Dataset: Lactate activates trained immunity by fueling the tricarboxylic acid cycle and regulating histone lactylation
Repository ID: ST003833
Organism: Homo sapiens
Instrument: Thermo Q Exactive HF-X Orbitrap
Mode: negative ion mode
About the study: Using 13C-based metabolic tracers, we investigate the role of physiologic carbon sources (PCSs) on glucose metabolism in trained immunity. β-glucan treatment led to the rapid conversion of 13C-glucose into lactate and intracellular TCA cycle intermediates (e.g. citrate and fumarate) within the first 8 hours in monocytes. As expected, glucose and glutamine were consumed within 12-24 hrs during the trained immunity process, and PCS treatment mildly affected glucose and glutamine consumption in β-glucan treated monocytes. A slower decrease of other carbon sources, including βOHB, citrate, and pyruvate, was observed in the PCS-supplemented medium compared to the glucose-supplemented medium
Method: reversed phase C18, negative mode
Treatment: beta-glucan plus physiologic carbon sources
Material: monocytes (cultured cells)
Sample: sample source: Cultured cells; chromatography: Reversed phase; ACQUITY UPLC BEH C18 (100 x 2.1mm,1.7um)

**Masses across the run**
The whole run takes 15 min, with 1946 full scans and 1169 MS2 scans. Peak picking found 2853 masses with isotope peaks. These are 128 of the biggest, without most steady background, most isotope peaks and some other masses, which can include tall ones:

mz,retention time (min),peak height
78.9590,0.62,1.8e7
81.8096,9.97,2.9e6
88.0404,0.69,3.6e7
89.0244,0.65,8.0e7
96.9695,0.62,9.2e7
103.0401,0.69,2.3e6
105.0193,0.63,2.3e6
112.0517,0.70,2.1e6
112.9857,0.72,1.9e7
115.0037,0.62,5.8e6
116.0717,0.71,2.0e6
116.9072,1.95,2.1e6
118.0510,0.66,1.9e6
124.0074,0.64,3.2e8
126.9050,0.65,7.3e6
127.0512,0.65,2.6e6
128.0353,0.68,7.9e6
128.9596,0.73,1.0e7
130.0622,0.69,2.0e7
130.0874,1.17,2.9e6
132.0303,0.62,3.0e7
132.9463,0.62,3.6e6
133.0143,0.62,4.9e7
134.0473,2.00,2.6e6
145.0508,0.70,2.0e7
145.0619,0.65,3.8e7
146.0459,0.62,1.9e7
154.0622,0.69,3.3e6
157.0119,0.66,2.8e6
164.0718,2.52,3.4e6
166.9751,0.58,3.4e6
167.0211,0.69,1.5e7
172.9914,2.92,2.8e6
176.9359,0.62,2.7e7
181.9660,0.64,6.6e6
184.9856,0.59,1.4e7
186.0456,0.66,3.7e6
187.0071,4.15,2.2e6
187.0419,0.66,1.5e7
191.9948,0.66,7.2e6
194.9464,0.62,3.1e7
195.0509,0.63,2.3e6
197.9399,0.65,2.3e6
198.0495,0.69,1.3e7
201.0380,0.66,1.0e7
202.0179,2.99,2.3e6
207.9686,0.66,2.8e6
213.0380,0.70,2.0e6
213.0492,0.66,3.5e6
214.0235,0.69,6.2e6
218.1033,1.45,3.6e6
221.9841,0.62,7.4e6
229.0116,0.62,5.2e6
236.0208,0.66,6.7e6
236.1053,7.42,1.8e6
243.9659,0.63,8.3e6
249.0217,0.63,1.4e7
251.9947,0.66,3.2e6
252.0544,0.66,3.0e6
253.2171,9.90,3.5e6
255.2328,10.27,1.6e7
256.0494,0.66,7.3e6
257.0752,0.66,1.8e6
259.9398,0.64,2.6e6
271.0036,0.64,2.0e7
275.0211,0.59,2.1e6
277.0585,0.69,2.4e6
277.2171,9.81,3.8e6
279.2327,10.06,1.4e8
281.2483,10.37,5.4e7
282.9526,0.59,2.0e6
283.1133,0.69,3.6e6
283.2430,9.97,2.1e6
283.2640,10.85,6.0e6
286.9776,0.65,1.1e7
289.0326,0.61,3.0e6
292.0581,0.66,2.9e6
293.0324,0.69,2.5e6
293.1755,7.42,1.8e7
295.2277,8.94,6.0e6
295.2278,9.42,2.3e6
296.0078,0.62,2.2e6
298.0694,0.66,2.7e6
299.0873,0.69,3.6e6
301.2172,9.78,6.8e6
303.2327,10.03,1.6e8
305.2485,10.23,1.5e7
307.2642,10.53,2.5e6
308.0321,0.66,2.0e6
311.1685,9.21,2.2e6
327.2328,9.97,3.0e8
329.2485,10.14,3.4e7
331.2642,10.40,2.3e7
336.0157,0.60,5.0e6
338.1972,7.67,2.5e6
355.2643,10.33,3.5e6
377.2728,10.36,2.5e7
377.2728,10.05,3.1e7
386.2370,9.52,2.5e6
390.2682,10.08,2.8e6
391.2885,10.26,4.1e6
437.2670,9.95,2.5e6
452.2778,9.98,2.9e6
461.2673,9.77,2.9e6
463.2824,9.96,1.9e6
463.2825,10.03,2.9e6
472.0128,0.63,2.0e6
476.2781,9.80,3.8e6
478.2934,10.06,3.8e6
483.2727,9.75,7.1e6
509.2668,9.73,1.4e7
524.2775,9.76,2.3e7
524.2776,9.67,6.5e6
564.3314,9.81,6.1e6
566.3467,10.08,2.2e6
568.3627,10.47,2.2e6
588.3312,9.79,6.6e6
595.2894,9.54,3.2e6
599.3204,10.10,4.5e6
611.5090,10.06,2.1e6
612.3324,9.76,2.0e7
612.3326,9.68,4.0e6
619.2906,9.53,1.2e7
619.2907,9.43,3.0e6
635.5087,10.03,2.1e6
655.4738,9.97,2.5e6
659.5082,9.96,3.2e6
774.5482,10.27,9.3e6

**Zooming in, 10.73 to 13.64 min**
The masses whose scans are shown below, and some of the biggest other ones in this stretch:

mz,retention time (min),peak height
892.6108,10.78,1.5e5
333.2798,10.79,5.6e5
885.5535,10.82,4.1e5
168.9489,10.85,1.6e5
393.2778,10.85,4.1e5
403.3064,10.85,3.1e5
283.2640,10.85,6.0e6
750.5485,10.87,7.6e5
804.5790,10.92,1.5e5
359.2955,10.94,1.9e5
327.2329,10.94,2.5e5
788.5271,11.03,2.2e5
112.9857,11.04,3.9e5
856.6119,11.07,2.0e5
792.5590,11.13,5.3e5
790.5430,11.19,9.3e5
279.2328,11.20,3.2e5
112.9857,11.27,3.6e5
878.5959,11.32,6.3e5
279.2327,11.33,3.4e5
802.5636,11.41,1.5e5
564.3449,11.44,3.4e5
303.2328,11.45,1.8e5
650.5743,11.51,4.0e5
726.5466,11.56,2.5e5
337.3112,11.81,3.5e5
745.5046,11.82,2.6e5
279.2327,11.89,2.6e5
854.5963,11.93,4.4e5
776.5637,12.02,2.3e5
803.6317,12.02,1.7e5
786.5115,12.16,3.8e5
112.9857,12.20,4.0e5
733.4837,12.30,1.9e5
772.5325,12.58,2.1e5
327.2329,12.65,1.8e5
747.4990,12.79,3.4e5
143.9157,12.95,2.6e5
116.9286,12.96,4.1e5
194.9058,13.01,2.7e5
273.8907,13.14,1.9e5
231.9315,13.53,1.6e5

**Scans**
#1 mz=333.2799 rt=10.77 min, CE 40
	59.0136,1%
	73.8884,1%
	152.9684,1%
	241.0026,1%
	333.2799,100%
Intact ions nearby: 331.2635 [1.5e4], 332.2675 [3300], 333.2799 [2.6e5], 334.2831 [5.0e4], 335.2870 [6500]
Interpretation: Ion formula probably C22H37O2-.

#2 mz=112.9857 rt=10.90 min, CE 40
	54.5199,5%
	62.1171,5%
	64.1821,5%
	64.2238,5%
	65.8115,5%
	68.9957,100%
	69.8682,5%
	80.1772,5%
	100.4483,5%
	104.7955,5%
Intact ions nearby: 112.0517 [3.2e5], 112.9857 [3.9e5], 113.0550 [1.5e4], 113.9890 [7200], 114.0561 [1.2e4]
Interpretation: Ion C2F3O2-, likely [M-H]- of C2HF3O2; structure open. Likely class: Carboxylic acids and derivatives. A better scan would help confirm this.
Chance of each structure for C2HF3O2 [M-H]-: Trifluoroacetic acid, O=C(O)C(F)(F)F (47%); 2,2-difluoro-2-hydroxyacetyl fluoride, O=C(F)C(O)(F)F (9%); 3,3,4-trifluorodioxetane, FC1OOC1(F)F (4%); none of these (40%)
Peak formulas, by exact mass: 68.9957: CF3-

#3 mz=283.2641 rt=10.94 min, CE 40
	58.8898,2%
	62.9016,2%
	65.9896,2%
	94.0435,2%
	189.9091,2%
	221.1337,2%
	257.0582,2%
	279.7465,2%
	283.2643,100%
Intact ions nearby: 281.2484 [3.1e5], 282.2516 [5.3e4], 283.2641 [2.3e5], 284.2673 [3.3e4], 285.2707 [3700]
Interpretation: Ion formula probably C18H35O2-.

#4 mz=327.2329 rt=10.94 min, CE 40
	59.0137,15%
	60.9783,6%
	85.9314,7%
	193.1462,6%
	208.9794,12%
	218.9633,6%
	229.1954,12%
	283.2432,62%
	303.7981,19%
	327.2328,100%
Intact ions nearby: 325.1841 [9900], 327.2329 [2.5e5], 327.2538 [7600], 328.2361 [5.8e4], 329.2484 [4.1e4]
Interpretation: A weak lead: FA 22:6, C22H32O2, [M-H]-. A better scan would help confirm this.
Peak formulas, by exact mass: 327.2328: C22H31O2- (precursor); 283.2432: C21H31-; 229.1954: C17H25-; 59.0137: C2H3O2-

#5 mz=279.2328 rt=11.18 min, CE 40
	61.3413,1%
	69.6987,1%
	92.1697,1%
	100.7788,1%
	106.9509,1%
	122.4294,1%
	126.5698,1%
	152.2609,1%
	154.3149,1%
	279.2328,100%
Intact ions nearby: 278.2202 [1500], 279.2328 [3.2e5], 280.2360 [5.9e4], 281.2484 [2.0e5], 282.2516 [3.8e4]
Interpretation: Ion formula C18H31O2-; adduct and structure open. A better scan would help confirm this.

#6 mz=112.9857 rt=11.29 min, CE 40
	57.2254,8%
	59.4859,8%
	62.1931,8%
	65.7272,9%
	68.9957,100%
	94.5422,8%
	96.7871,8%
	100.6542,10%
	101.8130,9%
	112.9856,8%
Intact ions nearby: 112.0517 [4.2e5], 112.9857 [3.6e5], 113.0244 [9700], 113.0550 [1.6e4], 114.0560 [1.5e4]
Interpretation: [M-H]- of C2HF3O2, probably Trifluoroacetic acid, O=C(O)C(F)(F)F. Likely class: Carboxylic acids and derivatives. A better scan would help confirm this.
Chance of each structure for C2HF3O2 [M-H]-: Trifluoroacetic acid, O=C(O)C(F)(F)F (78%); none of these (22%)
Peak formulas, by exact mass: 112.9856: C2F3O2- (precursor); 68.9957: CF3-

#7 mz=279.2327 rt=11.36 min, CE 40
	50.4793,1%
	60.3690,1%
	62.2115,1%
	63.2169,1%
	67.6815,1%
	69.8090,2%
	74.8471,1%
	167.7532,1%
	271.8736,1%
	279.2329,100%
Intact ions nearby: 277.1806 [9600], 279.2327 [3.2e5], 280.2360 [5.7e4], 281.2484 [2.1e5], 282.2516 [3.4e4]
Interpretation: Ion formula probably C18H31O2-. A better scan would help confirm this.

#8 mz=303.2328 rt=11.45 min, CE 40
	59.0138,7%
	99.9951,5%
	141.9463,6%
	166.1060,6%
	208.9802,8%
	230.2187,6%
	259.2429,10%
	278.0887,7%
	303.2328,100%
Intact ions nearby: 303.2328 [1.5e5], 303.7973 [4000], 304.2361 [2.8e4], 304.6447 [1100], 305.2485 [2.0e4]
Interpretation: Ion formula probably C20H31O2-.

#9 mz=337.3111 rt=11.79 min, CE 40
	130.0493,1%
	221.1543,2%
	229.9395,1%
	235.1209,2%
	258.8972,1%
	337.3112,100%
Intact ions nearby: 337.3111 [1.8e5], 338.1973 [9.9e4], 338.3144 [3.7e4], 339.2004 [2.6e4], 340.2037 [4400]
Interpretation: Ion formula C22H41O2-; adduct and structure open.

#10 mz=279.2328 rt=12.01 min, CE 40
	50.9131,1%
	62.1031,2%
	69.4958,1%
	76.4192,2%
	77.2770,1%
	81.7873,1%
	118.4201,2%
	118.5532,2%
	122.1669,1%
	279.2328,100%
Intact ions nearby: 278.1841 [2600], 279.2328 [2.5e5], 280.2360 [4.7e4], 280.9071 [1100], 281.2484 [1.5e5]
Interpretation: Ion formula probably C18H31O2-. A better scan would help confirm this.

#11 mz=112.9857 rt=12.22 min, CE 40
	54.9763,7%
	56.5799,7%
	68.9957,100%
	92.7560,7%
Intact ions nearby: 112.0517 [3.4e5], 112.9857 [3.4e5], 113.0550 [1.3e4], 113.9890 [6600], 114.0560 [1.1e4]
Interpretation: [M-H]- of C2HF3O2; best candidate, uncertain: Trifluoroacetic acid, O=C(O)C(F)(F)F. Likely class: Carboxylic acids and derivatives. A better scan would help confirm this.
Chance of each structure for C2HF3O2 [M-H]-: Trifluoroacetic acid, O=C(O)C(F)(F)F (54%); 2,2-difluoro-2-hydroxyacetyl fluoride, O=C(F)C(O)(F)F (9%); 3,3,4-trifluorodioxetane, FC1OOC1(F)F (4%); none of these (33%)
Peak formulas, by exact mass: 68.9957: CF3-

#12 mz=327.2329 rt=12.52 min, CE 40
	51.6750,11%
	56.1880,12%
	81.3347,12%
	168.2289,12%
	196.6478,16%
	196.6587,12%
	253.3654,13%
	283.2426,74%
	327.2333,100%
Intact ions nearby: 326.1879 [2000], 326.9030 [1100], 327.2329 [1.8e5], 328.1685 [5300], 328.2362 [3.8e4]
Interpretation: Ion formula probably C22H31O2-. A better scan would help confirm this.

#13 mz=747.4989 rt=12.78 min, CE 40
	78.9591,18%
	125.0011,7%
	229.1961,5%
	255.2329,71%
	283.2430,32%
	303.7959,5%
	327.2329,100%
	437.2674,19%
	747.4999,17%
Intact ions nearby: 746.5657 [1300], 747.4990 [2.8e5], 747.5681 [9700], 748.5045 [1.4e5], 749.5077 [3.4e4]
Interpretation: Ion C43H72O8P-, likely [M-H]- of C43H73O8P; structure open. Likely class: Glycerophospholipids.
Peak formulas, by exact mass: 747.4999: C43H72O8P- (precursor); 437.2674: C21H42O7P-; 327.2329: C22H31O2-; 283.2430: C21H31-; 255.2329: C16H31O2-; 229.1961: C17H25-; 125.0011: C2H6O4P-; 78.9591: O3P-

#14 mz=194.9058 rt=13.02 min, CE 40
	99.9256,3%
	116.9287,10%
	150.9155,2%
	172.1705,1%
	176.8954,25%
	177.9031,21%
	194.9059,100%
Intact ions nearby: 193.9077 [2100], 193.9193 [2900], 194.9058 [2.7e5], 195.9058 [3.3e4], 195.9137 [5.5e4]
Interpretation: Likely inorganic or metal-containing ion.

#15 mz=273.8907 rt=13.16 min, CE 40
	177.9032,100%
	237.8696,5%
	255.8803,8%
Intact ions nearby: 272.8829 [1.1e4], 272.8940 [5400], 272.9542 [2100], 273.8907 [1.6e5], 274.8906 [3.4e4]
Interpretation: Likely inorganic or metal-containing ion.

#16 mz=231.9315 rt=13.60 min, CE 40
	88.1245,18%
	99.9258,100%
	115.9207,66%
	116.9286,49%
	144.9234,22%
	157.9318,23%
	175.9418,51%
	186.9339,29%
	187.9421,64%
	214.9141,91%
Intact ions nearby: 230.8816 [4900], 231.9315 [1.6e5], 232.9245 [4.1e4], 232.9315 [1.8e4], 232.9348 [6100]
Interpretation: Likely inorganic or metal-containing ion.

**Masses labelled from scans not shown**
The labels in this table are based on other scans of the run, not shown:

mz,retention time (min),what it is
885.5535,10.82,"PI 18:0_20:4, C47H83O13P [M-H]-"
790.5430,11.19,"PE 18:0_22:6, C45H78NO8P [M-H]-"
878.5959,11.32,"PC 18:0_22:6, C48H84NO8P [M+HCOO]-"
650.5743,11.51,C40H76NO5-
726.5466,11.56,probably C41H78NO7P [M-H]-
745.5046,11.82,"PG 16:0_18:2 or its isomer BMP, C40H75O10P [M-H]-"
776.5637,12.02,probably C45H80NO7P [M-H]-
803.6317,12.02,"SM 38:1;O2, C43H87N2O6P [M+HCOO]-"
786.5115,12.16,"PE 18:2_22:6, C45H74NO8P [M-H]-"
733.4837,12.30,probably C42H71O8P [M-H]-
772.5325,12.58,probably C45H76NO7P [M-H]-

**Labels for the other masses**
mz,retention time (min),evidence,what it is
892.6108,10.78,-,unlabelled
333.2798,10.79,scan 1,tentatively C22H37O2-
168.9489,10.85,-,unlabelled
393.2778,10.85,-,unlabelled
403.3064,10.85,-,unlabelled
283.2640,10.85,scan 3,tentatively C18H35O2-
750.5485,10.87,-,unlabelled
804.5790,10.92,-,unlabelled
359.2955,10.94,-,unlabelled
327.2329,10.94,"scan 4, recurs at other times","tentatively FA 22:6, C22H32O2 [M-H]- (perhaps background, or a peak's tail)"
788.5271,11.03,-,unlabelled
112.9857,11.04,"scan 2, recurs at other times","probably C2HF3O2 [M-H]- (perhaps background, or a peak's tail)"
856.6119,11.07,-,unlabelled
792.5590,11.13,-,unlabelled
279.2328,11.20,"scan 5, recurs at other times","probably C18H31O2- (perhaps background, or a peak's tail)"
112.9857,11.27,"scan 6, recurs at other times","likely Trifluoroacetic acid, C2HF3O2 [M-H]-, usually a lab contaminant (perhaps background, or a peak's tail)"
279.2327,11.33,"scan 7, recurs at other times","tentatively C18H31O2- (perhaps background, or a peak's tail)"
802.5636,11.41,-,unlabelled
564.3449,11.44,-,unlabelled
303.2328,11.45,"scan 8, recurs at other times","tentatively C20H31O2- (perhaps background, or a peak's tail)"
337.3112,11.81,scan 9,probably C22H41O2-
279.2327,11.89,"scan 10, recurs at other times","tentatively C18H31O2- (perhaps background, or a peak's tail)"
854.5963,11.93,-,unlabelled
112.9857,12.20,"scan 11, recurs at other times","tentatively Trifluoroacetic acid, C2HF3O2 [M-H]-, usually a lab contaminant (perhaps background, or a peak's tail)"
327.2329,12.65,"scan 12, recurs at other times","tentatively C22H31O2- (perhaps background, or a peak's tail)"
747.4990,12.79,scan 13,probably C43H73O8P [M-H]-
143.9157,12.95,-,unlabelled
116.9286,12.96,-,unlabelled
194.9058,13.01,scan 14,probably an inorganic or metal-containing ion
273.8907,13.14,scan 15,probably an inorganic or metal-containing ion
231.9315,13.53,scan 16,probably an inorganic or metal-containing ion